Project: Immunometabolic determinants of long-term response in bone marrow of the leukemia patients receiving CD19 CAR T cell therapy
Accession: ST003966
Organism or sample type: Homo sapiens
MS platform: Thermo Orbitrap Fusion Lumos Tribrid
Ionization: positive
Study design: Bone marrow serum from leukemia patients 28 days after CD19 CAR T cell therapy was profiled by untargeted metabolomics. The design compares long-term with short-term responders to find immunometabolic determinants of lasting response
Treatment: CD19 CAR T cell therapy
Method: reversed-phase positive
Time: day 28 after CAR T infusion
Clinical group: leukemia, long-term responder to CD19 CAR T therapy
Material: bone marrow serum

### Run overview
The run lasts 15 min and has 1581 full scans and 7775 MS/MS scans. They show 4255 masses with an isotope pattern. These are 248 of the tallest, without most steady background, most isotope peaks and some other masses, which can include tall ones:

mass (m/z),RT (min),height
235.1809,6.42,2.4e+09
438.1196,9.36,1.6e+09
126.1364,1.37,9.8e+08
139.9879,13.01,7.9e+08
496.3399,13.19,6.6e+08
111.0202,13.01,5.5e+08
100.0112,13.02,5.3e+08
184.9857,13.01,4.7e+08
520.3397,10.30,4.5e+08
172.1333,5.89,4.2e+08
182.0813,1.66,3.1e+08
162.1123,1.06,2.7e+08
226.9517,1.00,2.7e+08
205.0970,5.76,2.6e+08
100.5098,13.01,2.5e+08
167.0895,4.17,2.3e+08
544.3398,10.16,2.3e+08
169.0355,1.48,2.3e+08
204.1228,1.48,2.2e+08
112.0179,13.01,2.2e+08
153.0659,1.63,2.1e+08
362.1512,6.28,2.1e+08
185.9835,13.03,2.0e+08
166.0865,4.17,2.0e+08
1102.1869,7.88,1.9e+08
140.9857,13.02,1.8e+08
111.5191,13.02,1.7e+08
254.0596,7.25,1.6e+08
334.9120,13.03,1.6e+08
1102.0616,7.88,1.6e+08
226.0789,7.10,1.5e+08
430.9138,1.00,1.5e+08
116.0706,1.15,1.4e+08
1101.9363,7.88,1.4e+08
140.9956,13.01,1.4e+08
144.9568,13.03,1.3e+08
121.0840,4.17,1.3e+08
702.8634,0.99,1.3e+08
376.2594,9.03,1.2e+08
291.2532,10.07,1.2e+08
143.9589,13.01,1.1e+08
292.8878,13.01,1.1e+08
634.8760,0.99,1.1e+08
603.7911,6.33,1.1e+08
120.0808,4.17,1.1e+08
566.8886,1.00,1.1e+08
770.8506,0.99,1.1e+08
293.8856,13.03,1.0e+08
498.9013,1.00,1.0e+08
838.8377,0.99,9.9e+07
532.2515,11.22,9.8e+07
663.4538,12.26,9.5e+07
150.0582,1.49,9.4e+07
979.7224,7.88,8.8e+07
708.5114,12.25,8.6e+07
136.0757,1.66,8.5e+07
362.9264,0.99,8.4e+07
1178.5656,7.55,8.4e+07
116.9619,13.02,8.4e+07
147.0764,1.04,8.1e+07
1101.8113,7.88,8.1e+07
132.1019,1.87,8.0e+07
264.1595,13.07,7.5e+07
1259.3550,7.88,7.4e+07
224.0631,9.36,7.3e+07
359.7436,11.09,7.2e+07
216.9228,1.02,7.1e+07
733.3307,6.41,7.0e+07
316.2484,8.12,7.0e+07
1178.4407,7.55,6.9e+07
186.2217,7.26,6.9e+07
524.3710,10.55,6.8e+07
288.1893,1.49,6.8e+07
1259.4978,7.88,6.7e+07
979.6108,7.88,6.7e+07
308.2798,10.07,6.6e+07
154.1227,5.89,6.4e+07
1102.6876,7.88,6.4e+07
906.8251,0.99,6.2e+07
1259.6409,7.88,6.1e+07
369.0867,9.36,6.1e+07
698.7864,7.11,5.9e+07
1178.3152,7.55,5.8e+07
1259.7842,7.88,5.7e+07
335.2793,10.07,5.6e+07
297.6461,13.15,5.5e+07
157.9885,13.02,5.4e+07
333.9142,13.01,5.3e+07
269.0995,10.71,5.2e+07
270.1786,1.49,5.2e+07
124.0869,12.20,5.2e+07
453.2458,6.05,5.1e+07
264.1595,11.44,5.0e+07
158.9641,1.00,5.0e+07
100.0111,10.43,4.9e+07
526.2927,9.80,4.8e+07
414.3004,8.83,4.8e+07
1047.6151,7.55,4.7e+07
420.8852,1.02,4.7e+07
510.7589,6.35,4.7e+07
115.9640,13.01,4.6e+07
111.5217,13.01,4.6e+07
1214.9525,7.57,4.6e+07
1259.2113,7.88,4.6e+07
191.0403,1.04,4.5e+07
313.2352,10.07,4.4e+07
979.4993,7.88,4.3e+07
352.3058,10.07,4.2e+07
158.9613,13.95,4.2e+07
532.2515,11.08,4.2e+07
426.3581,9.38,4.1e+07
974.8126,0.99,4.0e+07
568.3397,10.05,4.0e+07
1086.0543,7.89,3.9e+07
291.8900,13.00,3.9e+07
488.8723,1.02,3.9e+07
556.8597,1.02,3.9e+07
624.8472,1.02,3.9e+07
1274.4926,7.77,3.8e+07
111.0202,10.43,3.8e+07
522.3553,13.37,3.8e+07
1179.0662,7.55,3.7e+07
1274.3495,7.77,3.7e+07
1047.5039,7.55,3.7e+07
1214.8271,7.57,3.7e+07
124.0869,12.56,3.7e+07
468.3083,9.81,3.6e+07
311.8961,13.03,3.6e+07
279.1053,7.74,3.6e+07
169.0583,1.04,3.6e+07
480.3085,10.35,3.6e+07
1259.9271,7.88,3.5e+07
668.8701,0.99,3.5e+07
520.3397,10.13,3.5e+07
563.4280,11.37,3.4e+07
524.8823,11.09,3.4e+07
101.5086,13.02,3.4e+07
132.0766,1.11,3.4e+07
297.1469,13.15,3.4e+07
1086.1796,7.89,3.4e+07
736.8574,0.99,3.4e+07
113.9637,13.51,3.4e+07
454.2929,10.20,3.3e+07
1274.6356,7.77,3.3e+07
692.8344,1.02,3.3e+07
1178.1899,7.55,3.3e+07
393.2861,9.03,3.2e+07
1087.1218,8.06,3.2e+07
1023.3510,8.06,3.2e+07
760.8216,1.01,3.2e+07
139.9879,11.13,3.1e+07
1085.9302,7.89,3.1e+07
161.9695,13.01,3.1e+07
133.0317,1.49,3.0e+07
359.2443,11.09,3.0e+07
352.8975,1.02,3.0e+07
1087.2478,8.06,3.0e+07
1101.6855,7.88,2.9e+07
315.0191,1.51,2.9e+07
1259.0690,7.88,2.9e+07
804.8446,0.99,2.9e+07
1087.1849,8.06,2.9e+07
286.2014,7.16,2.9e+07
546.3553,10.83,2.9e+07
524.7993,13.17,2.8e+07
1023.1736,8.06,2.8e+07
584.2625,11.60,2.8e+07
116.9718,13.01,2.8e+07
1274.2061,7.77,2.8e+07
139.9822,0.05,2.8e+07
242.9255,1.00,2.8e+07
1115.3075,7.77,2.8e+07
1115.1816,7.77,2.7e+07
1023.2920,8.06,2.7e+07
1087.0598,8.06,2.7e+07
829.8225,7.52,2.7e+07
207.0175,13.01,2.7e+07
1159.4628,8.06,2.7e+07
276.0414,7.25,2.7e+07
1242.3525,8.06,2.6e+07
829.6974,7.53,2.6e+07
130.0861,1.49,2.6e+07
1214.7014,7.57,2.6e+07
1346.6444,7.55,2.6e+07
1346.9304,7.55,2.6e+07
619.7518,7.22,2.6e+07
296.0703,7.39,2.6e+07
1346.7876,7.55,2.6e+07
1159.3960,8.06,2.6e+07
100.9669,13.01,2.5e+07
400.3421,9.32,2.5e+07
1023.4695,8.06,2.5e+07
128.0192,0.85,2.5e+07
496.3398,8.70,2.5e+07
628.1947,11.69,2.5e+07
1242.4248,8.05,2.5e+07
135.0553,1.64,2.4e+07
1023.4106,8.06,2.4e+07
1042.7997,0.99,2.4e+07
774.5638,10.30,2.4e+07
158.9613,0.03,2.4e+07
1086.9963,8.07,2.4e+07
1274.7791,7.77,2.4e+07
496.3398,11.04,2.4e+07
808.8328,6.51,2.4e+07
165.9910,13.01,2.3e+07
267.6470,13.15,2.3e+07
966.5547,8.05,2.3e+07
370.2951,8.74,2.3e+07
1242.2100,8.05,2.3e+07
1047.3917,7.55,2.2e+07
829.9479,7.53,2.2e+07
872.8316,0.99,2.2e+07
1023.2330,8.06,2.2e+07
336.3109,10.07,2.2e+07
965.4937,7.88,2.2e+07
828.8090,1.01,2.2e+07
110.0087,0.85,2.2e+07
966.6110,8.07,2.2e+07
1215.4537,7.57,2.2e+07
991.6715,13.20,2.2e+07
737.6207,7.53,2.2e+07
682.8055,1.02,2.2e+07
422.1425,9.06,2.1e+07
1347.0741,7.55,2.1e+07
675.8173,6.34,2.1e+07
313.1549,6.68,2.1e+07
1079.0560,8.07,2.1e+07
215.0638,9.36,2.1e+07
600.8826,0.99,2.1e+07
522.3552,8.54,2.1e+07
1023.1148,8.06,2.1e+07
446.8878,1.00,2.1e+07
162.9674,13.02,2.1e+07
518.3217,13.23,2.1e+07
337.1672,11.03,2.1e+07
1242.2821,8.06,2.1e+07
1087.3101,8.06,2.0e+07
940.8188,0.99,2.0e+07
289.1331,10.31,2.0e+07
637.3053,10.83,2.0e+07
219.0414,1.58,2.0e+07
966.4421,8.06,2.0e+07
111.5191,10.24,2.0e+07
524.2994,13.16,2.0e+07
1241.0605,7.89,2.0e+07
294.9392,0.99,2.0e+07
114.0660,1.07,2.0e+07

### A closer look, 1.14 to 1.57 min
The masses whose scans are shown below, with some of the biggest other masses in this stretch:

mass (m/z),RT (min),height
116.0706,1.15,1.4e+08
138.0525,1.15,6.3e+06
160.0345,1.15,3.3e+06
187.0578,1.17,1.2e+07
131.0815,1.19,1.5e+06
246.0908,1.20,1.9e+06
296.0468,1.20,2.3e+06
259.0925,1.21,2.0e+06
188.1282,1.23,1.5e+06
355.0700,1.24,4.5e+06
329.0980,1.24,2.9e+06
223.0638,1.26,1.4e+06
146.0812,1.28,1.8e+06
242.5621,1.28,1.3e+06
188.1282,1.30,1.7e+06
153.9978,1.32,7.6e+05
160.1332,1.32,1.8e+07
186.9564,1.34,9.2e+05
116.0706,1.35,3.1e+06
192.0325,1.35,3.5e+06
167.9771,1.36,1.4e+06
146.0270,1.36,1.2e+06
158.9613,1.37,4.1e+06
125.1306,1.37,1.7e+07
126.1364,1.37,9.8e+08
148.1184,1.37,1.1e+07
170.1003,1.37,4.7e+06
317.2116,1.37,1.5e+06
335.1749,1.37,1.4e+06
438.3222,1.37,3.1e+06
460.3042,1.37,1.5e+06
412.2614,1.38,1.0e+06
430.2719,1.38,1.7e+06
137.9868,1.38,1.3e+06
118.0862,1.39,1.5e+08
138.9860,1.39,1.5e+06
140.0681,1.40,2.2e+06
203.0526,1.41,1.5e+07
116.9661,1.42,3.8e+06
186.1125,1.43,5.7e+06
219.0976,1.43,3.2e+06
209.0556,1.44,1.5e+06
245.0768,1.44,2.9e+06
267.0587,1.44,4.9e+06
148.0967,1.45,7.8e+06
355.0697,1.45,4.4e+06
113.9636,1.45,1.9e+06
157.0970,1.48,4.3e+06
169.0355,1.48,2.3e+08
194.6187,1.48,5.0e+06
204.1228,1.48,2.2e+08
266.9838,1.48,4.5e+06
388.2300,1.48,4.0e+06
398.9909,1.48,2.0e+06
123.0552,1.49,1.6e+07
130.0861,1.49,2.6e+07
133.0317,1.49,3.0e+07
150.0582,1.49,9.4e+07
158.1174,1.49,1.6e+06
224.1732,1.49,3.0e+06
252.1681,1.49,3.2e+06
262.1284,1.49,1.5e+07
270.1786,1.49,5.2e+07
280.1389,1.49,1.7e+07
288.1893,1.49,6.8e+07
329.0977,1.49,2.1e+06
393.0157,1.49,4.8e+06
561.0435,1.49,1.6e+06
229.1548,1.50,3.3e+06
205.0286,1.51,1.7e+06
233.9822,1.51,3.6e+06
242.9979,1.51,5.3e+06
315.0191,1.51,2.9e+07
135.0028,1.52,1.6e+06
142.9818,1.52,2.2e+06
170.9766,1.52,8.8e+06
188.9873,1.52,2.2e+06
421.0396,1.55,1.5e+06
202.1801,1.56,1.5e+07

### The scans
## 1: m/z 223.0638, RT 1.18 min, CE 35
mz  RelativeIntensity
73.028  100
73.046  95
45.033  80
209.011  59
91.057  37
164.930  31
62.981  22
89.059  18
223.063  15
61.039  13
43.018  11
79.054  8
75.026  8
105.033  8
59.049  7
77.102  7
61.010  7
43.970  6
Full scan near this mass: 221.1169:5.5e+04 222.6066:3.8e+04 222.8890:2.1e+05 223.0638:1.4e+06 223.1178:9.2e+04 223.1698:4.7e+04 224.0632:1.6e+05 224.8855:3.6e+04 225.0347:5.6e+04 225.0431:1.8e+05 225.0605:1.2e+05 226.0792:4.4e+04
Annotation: Reads as metal adduct ion. A better scan would help confirm this.

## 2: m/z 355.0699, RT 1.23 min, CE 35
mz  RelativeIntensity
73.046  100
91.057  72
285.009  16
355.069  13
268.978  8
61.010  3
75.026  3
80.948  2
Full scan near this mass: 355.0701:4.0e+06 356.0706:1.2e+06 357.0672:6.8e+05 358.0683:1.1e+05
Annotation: Reads as siloxane background ion.

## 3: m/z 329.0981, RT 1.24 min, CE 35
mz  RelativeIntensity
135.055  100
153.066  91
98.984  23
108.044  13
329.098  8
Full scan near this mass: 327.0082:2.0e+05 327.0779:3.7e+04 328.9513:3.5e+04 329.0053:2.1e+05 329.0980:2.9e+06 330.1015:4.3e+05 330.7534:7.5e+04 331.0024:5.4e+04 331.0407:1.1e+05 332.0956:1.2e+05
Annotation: Ion C13H17N2O8+, likely [M+H]+ of C13H16N2O8; structure open.
Peaks: m/z 329.098 precursor; m/z 153.066 C7H9N2O2+ (loss of C6H8O6); m/z 135.055 C7H7N2O+ (loss of C6H10O7); m/z 108.044 C6H6NO+

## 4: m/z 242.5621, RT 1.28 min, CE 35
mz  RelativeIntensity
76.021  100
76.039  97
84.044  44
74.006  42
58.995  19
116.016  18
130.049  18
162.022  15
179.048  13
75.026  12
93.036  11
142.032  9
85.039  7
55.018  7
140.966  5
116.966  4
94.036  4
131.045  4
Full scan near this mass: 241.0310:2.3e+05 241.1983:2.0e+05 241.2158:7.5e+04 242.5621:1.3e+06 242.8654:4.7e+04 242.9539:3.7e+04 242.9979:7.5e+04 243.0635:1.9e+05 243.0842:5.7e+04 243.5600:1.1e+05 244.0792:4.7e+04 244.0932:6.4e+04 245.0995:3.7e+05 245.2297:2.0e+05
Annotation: No confident formula. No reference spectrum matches.

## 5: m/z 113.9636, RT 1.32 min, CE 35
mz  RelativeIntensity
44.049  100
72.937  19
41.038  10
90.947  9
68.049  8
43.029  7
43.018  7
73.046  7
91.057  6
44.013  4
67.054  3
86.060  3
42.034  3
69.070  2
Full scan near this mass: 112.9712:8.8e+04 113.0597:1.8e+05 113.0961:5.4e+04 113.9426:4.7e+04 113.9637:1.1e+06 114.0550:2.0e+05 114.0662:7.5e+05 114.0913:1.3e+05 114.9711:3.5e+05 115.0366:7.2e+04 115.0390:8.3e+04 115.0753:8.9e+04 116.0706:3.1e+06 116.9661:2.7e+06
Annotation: No confident formula. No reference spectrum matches. The spectrum may be mixed.

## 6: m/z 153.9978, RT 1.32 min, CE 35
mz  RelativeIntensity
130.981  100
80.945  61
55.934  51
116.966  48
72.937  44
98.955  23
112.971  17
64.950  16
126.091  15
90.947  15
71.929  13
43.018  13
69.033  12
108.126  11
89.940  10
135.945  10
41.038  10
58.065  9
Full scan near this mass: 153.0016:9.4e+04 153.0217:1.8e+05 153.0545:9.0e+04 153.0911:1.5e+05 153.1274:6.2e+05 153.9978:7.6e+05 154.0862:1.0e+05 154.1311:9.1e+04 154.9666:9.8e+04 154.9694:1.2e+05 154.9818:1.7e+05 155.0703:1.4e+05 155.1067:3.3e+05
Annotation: Reads as inorganic or metal-containing ion.

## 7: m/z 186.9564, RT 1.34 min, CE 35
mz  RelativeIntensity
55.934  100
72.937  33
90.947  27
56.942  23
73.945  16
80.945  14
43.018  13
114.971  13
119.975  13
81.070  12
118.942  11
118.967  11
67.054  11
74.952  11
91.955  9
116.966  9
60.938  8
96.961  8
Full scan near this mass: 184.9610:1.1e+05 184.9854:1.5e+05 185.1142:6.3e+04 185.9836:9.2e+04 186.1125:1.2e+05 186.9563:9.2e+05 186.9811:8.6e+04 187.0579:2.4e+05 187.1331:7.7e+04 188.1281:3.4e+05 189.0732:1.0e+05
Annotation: Reads as inorganic or metal-containing ion.

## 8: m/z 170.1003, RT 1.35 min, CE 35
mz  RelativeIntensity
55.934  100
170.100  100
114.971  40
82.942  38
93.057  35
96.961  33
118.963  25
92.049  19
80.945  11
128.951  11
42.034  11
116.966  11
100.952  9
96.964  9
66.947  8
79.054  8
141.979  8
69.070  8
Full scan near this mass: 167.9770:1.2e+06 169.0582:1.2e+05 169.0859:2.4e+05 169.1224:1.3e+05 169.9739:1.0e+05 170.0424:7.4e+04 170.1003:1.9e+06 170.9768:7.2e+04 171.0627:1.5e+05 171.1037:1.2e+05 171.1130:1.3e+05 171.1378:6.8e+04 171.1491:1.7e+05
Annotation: Ion formula probably C8H13N2O2+. The selected precursor is its M+1 isotope peak.

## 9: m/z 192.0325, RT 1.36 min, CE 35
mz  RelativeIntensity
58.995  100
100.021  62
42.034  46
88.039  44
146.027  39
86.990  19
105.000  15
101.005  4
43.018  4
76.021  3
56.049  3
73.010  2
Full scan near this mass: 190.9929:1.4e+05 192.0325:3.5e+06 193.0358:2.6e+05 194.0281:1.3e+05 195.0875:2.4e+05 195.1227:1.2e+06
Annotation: [M+H]+ of C6H9NO4S; best candidate, uncertain: 2-methyl-1,3-thiazolidine-2,4-dicarboxylic acid, CC1(C(=O)O)NC(C(=O)O)CS1.
Peaks: m/z 146.027 C5H8NO2S+ (loss of CH2O2); m/z 105.000 C3H5O2S+ (loss of C3H5NO2); m/z 100.021 C4H6NS+ (loss of C2H4O4); m/z 88.039 C3H6NO2+ (loss of C3H4O2S); m/z 86.990 C3H3OS+ (loss of C3H7NO3); m/z 58.995 C2H3S+ (loss of C4H7NO4); m/z 42.034 C2H4N+ (loss of C4H6O4S)
Possible structures for C6H9NO4S [M+H]+ (probability): 2-methyl-1,3-thiazolidine-2,4-dicarboxylic acid, CC1(C(=O)O)NC(C(=O)O)CS1 0.59; 2-(carboxymethyl)-1,3-thiazolidine-4-carboxylic acid, O=C(O)CC1NC(C(=O)O)CS1 0.06; thiomorpholine-3,5-dicarboxylic acid, O=C(O)C1CSCC(C(=O)O)N1 0.06; thiomorpholine-2,5-dicarboxylic acid, O=C(O)C1CSC(C(=O)O)CN1 0.05; 2-methyl-1,3-thiazolidine-2,5-dicarboxylic acid, CC1(C(=O)O)NCC(C(=O)O)S1 0.04; other 0.20

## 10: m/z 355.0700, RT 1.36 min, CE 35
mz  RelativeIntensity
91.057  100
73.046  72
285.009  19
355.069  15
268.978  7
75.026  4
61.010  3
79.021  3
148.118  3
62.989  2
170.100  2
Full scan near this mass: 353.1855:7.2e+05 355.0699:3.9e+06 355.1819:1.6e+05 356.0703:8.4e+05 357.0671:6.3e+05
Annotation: Reads as siloxane background ion.

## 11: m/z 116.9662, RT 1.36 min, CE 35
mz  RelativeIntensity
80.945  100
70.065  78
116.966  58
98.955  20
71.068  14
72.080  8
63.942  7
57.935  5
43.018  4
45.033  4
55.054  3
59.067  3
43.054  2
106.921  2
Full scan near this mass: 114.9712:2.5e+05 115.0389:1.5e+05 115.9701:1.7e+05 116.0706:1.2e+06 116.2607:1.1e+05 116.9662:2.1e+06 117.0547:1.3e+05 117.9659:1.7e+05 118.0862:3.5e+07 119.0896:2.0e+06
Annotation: Reads as inorganic or metal-containing ion. A better scan would help confirm this.

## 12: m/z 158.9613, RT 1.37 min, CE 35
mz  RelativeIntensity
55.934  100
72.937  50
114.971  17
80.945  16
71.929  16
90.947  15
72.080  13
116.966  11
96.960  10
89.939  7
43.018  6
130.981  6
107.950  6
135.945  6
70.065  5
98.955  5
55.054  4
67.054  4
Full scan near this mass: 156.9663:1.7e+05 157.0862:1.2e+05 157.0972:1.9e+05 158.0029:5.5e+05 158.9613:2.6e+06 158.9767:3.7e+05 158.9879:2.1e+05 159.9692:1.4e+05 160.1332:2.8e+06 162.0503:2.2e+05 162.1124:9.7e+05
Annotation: Reads as salt cluster ion.

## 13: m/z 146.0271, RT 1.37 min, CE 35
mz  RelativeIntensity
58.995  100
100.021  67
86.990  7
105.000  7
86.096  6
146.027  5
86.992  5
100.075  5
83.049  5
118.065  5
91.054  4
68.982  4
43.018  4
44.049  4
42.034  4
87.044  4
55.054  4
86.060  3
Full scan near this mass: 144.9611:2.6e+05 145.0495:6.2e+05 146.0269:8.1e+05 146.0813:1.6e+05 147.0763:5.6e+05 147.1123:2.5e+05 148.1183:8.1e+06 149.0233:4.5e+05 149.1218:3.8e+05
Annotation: Elutes with scan 9, which has this ion among its fragments, so it may be a piece formed before the scan. Without that clue: Composition C5H8NO2S+; not identified further. Possibly formed in the source.
Peaks: m/z 146.027 precursor; m/z 105.000 C3H5O2S+ (loss of C2H3N); m/z 100.021 C4H6NS+ (loss of CH2O2); m/z 86.990 C3H3OS+ (loss of C2H5NO); m/z 83.049 C5H7O+ (loss of HNOS); m/z 58.995 C2H3S+ (loss of C3H5NO2); m/z 43.018 C2H3O+ (loss of C3H5NOS)

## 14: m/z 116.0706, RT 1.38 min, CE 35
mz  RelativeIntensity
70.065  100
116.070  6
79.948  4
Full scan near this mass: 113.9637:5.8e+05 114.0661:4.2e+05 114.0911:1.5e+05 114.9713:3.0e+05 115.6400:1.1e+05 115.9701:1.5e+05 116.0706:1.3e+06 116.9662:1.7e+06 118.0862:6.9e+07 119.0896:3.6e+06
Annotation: Ion C5H10NO2+, likely [M+H]+ of C5H9NO2; structure open. Likely class: Carboxylic acids and derivatives.
Peaks: m/z 116.070 precursor; m/z 70.065 C4H8N+ (loss of CH2O2)
Possible structures for C5H9NO2 [M+H]+ (probability): Proline, O=C(O)C1CCCN1 0.32; other 0.68

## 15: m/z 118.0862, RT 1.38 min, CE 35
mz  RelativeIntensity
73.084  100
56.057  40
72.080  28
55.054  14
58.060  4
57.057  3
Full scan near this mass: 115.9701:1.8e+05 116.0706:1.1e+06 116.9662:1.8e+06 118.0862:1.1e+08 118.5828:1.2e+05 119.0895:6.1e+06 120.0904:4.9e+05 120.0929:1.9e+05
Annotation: Composition C5H12NO2+; not identified further. Some main peaks are unassigned, so the spectrum may be mixed.

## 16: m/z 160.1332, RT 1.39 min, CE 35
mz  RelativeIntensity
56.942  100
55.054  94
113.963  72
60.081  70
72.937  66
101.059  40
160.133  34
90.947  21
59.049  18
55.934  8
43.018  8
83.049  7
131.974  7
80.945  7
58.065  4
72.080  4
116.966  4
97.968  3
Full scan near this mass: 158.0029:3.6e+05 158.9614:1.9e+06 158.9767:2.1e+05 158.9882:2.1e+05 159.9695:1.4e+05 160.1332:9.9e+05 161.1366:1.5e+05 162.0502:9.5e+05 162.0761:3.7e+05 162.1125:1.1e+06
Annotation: Composition C8H18NO2+; not identified further. Some main peaks are unassigned, so the spectrum may be mixed.

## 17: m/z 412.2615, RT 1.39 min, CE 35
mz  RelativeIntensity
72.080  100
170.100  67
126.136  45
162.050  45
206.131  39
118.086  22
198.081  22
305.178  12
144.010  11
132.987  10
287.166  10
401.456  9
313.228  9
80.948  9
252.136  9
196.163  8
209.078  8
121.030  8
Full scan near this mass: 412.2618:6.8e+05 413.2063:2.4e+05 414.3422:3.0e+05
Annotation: Low-mass fragments fit 118.086 C5H12NO2+, 72.080 C4H10N+. No confident formula. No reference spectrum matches.

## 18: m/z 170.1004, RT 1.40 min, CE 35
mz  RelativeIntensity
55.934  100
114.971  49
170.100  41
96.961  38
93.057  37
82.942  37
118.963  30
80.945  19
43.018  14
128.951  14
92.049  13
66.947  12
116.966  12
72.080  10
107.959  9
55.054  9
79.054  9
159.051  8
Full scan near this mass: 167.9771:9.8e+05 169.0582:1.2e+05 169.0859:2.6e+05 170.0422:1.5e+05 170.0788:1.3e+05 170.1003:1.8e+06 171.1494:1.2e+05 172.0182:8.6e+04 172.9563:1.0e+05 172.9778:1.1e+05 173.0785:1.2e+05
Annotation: Ion formula probably C8H13N2O2+. The selected precursor is its M+1 isotope peak.

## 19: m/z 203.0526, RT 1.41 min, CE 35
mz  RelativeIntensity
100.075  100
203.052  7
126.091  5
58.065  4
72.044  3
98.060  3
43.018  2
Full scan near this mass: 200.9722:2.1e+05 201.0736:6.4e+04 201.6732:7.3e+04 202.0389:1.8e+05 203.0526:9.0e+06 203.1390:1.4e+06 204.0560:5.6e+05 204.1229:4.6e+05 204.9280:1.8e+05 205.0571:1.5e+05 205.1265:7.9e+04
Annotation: Ion formula probably C6H12NaO6+. Some main peaks are unassigned, so the spectrum may be mixed.

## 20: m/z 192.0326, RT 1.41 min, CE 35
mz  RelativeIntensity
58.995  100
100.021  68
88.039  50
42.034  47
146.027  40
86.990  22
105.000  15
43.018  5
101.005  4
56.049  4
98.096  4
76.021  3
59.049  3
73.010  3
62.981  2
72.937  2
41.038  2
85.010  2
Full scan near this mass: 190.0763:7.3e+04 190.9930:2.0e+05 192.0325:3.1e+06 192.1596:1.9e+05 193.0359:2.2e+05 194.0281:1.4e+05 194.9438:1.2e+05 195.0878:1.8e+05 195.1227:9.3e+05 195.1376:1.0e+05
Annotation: [M+H]+ of C6H9NO4S; best candidate, uncertain: 2-methyl-1,3-thiazolidine-2,4-dicarboxylic acid, CC1(C(=O)O)NC(C(=O)O)CS1. Likely class: Carboxylic acids and derivatives.
Peaks: m/z 146.027 C5H8NO2S+ (loss of CH2O2); m/z 105.000 C3H5O2S+ (loss of C3H5NO2); m/z 101.005 C4H5OS+ (loss of C2H5NO3); m/z 100.021 C4H6NS+ (loss of C2H4O4); m/z 88.039 C3H6NO2+ (loss of C3H4O2S); m/z 86.990 C3H3OS+ (loss of C3H7NO3); m/z 58.995 C2H3S+ (loss of C4H7NO4); m/z 56.049 C3H6N+ (loss of C3H4O4S); m/z 43.018 C2H3O+ (loss of C4H7NO3S); m/z 42.034 C2H4N+ (loss of C4H6O4S)
Possible structures for C6H9NO4S [M+H]+ (probability): 2-methyl-1,3-thiazolidine-2,4-dicarboxylic acid, CC1(C(=O)O)NC(C(=O)O)CS1 0.59; 2-(carboxymethyl)-1,3-thiazolidine-4-carboxylic acid, O=C(O)CC1NC(C(=O)O)CS1 0.06; thiomorpholine-3,5-dicarboxylic acid, O=C(O)C1CSCC(C(=O)O)N1 0.06; thiomorpholine-2,5-dicarboxylic acid, O=C(O)C1CSC(C(=O)O)CN1 0.05; 2-methyl-1,3-thiazolidine-2,5-dicarboxylic acid, CC1(C(=O)O)NCC(C(=O)O)S1 0.04; other 0.20

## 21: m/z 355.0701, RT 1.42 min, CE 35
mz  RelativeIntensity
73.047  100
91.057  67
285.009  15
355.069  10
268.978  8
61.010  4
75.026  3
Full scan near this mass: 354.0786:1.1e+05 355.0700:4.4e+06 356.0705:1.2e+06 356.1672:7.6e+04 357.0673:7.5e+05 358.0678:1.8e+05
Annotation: Reads as siloxane background ion.

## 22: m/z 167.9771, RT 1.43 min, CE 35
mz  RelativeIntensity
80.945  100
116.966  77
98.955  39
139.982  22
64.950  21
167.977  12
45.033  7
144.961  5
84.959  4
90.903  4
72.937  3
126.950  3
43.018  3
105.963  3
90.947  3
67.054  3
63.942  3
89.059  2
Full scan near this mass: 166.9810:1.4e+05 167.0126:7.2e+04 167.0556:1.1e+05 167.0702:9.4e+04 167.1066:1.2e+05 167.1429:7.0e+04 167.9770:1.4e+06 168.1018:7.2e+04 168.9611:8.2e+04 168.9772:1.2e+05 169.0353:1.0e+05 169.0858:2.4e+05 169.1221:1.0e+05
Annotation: Reads as inorganic or metal-containing ion.

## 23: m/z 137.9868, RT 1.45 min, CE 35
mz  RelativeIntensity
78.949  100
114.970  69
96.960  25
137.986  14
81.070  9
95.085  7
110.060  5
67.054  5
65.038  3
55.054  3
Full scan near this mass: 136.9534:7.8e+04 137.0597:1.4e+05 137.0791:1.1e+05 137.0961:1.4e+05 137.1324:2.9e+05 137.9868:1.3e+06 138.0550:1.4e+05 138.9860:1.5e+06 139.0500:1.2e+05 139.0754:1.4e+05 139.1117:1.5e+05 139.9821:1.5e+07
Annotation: No confident formula. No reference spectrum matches.

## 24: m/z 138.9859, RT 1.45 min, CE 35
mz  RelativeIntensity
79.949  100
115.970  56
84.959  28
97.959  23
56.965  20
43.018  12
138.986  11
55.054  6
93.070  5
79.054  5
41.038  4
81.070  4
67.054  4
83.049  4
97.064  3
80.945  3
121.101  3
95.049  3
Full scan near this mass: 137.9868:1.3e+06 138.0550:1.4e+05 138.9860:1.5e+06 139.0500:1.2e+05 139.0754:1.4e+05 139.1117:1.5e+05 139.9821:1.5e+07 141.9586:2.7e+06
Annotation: Reads as inorganic or metal-containing ion.

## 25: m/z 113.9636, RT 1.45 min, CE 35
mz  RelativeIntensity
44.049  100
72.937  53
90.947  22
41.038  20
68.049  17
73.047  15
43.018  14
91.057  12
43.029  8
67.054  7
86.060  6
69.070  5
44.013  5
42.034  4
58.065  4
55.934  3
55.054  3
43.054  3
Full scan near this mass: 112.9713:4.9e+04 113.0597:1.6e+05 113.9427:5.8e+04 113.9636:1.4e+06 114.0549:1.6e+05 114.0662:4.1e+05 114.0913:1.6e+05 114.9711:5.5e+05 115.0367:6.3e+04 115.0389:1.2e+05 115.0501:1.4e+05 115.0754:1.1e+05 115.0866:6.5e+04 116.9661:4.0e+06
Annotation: No confident formula. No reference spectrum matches.

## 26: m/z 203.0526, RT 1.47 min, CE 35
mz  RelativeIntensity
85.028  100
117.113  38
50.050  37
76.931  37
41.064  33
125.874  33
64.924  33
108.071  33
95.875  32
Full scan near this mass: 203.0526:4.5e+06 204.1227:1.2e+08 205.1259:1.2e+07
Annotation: Ion formula probably C6H12NaO6+. A better scan would help confirm this. Some main peaks are unassigned, so the spectrum may be mixed.

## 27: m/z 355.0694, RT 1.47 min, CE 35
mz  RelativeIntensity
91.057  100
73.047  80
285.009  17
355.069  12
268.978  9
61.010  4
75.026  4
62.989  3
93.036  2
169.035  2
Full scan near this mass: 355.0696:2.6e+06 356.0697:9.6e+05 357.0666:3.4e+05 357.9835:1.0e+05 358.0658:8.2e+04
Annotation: Reads as siloxane background ion.

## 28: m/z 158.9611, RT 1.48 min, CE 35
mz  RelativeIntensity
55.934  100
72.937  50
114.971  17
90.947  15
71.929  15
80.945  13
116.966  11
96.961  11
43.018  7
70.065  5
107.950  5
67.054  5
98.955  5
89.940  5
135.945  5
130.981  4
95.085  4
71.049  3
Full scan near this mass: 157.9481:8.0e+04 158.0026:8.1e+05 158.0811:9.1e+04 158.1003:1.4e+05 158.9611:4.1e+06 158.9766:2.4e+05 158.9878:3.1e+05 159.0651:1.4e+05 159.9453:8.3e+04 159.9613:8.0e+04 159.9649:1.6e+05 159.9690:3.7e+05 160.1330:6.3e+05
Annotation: Reads as inorganic or metal-containing ion.

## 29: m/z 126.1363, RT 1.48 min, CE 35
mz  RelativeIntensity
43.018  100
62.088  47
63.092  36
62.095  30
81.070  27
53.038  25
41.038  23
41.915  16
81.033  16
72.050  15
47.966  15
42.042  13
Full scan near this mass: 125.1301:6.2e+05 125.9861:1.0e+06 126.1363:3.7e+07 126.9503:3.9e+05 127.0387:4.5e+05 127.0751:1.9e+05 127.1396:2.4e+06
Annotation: No confident formula. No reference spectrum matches.

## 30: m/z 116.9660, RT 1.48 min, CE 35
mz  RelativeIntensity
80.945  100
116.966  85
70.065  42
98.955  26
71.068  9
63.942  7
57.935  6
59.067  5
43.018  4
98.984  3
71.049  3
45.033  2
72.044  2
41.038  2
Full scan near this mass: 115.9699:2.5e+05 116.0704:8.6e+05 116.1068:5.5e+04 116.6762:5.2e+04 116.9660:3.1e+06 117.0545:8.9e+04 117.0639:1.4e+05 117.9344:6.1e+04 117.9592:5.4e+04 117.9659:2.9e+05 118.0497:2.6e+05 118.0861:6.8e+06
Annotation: Reads as inorganic or metal-containing ion.

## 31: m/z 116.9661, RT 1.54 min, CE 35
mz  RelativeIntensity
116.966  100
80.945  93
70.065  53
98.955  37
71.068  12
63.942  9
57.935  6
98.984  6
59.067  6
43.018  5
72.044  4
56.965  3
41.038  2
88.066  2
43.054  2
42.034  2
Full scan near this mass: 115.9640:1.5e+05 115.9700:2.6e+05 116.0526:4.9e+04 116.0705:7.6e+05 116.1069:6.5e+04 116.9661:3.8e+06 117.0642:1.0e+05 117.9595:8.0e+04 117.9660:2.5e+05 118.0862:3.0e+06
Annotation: Reads as inorganic or metal-containing ion. A better scan would help confirm this.

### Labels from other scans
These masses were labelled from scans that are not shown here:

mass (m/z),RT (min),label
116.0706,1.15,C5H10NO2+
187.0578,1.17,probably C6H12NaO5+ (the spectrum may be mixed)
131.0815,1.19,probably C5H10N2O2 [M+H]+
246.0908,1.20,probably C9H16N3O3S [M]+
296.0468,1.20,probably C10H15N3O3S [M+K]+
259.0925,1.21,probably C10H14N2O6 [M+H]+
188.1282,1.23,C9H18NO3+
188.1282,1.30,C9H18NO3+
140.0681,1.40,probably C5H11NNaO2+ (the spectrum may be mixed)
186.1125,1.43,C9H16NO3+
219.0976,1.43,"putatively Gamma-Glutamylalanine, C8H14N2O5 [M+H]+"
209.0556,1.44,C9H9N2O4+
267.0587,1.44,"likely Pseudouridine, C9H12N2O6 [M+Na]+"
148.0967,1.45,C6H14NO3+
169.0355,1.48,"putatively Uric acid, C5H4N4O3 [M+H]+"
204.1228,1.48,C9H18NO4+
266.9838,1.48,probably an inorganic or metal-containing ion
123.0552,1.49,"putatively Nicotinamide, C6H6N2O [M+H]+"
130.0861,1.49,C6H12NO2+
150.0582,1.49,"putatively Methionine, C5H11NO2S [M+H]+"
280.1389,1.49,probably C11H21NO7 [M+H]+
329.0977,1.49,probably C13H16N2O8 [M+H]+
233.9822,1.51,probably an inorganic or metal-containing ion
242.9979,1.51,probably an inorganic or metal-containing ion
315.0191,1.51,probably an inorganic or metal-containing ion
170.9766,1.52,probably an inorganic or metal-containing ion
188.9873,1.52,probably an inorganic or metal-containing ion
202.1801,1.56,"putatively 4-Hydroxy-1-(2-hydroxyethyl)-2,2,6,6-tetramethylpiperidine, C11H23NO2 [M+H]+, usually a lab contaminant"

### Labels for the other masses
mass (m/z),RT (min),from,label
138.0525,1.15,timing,probably [M+Na]+ of the molecule that gives 116.0706 (C5H9NO2)
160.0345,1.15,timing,probably [M+2Na-H]+ of the molecule that gives 116.0706 (C5H9NO2)
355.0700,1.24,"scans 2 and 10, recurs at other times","probably a siloxane background ion (perhaps background, or a peak's tail)"
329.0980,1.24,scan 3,probably C13H16N2O8 [M+H]+
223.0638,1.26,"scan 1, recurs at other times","probably a metal adduct ion (perhaps background, or a peak's tail)"
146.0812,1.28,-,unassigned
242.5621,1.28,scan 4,unassigned
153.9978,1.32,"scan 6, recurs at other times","probably an inorganic or metal-containing ion (perhaps background, or a peak's tail)"
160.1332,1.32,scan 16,probably C8H18NO2+ (the spectrum may be mixed)
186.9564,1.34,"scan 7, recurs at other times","probably an inorganic or metal-containing ion (perhaps background, or a peak's tail)"
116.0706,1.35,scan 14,probably C5H9NO2 [M+H]+
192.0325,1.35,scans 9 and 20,"tentatively 2-methyl-1,3-thiazolidine-2,4-dicarboxylic acid, C6H9NO4S [M+H]+"
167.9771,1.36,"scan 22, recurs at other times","probably an inorganic or metal-containing ion (perhaps background, or a peak's tail)"
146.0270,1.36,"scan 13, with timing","C5H8NO2S+, probably an in-source fragment of the molecule that gives 192.0325 (C6H9NO4S)"
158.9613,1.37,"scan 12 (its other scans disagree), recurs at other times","probably a salt cluster ion (perhaps background, or a peak's tail)"
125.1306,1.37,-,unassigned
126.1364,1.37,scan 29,unassigned
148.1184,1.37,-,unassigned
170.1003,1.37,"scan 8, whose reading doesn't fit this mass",unassigned
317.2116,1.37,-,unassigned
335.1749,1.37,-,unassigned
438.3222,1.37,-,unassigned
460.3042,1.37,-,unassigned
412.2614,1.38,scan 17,unassigned
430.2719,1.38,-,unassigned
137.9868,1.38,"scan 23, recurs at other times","unassigned (perhaps background, or a peak's tail)"
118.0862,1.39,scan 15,probably C5H12NO2+ (the spectrum may be mixed)
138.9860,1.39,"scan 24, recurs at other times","probably an inorganic or metal-containing ion (perhaps background, or a peak's tail)"
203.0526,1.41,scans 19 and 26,tentatively C6H12NaO6+ (the spectrum may be mixed)
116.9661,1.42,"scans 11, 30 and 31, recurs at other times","probably an inorganic or metal-containing ion (perhaps background, or a peak's tail)"
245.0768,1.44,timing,probably [M+H]+ of the molecule that gives 267.0587 (likely Pseudouridine)
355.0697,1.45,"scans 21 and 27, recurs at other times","probably a siloxane background ion (perhaps background, or a peak's tail)"
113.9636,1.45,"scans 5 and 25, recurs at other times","unassigned (perhaps background, or a peak's tail)"
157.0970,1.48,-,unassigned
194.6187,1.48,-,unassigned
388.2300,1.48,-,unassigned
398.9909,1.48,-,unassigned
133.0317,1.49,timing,probably [M+H-NH3]+ of the molecule that gives 150.0582 (putatively Methionine)
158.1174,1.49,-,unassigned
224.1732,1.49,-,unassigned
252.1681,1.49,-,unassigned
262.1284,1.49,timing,probably [M+H-H2O]+ of the molecule that gives 280.1389 (C11H21NO7)
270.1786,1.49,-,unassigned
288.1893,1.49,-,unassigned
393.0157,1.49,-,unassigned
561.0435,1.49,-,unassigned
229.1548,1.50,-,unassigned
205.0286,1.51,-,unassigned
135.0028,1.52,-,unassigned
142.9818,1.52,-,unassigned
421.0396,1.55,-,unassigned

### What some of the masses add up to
- At 1.15 min, 3 masses probably come from one molecule, C5H9NO2: 116.0706 [M+H]+, 138.0525 [M+Na]+ and 160.0345 [M+2Na-H]+.
- At 1.35 min, 2 masses probably come from one molecule, tentatively 2-methyl-1,3-thiazolidine-2,4-dicarboxylic acid (C6H9NO4S): 192.0325 [M+H]+ and 146.0270 fragment.
- At 1.44 min, 2 masses probably come from one molecule, likely Pseudouridine (C9H12N2O6): 267.0587 [M+Na]+ and 245.0768 [M+H]+.
- At 1.49 min, 2 masses probably come from one molecule, putatively Methionine (C5H11NO2S): 150.0582 [M+H]+ and 133.0317 [M+H-NH3]+.
- At 1.49 min, 2 masses probably come from one molecule, C11H21NO7: 280.1389 [M+H]+ and 262.1284 [M+H-H2O]+.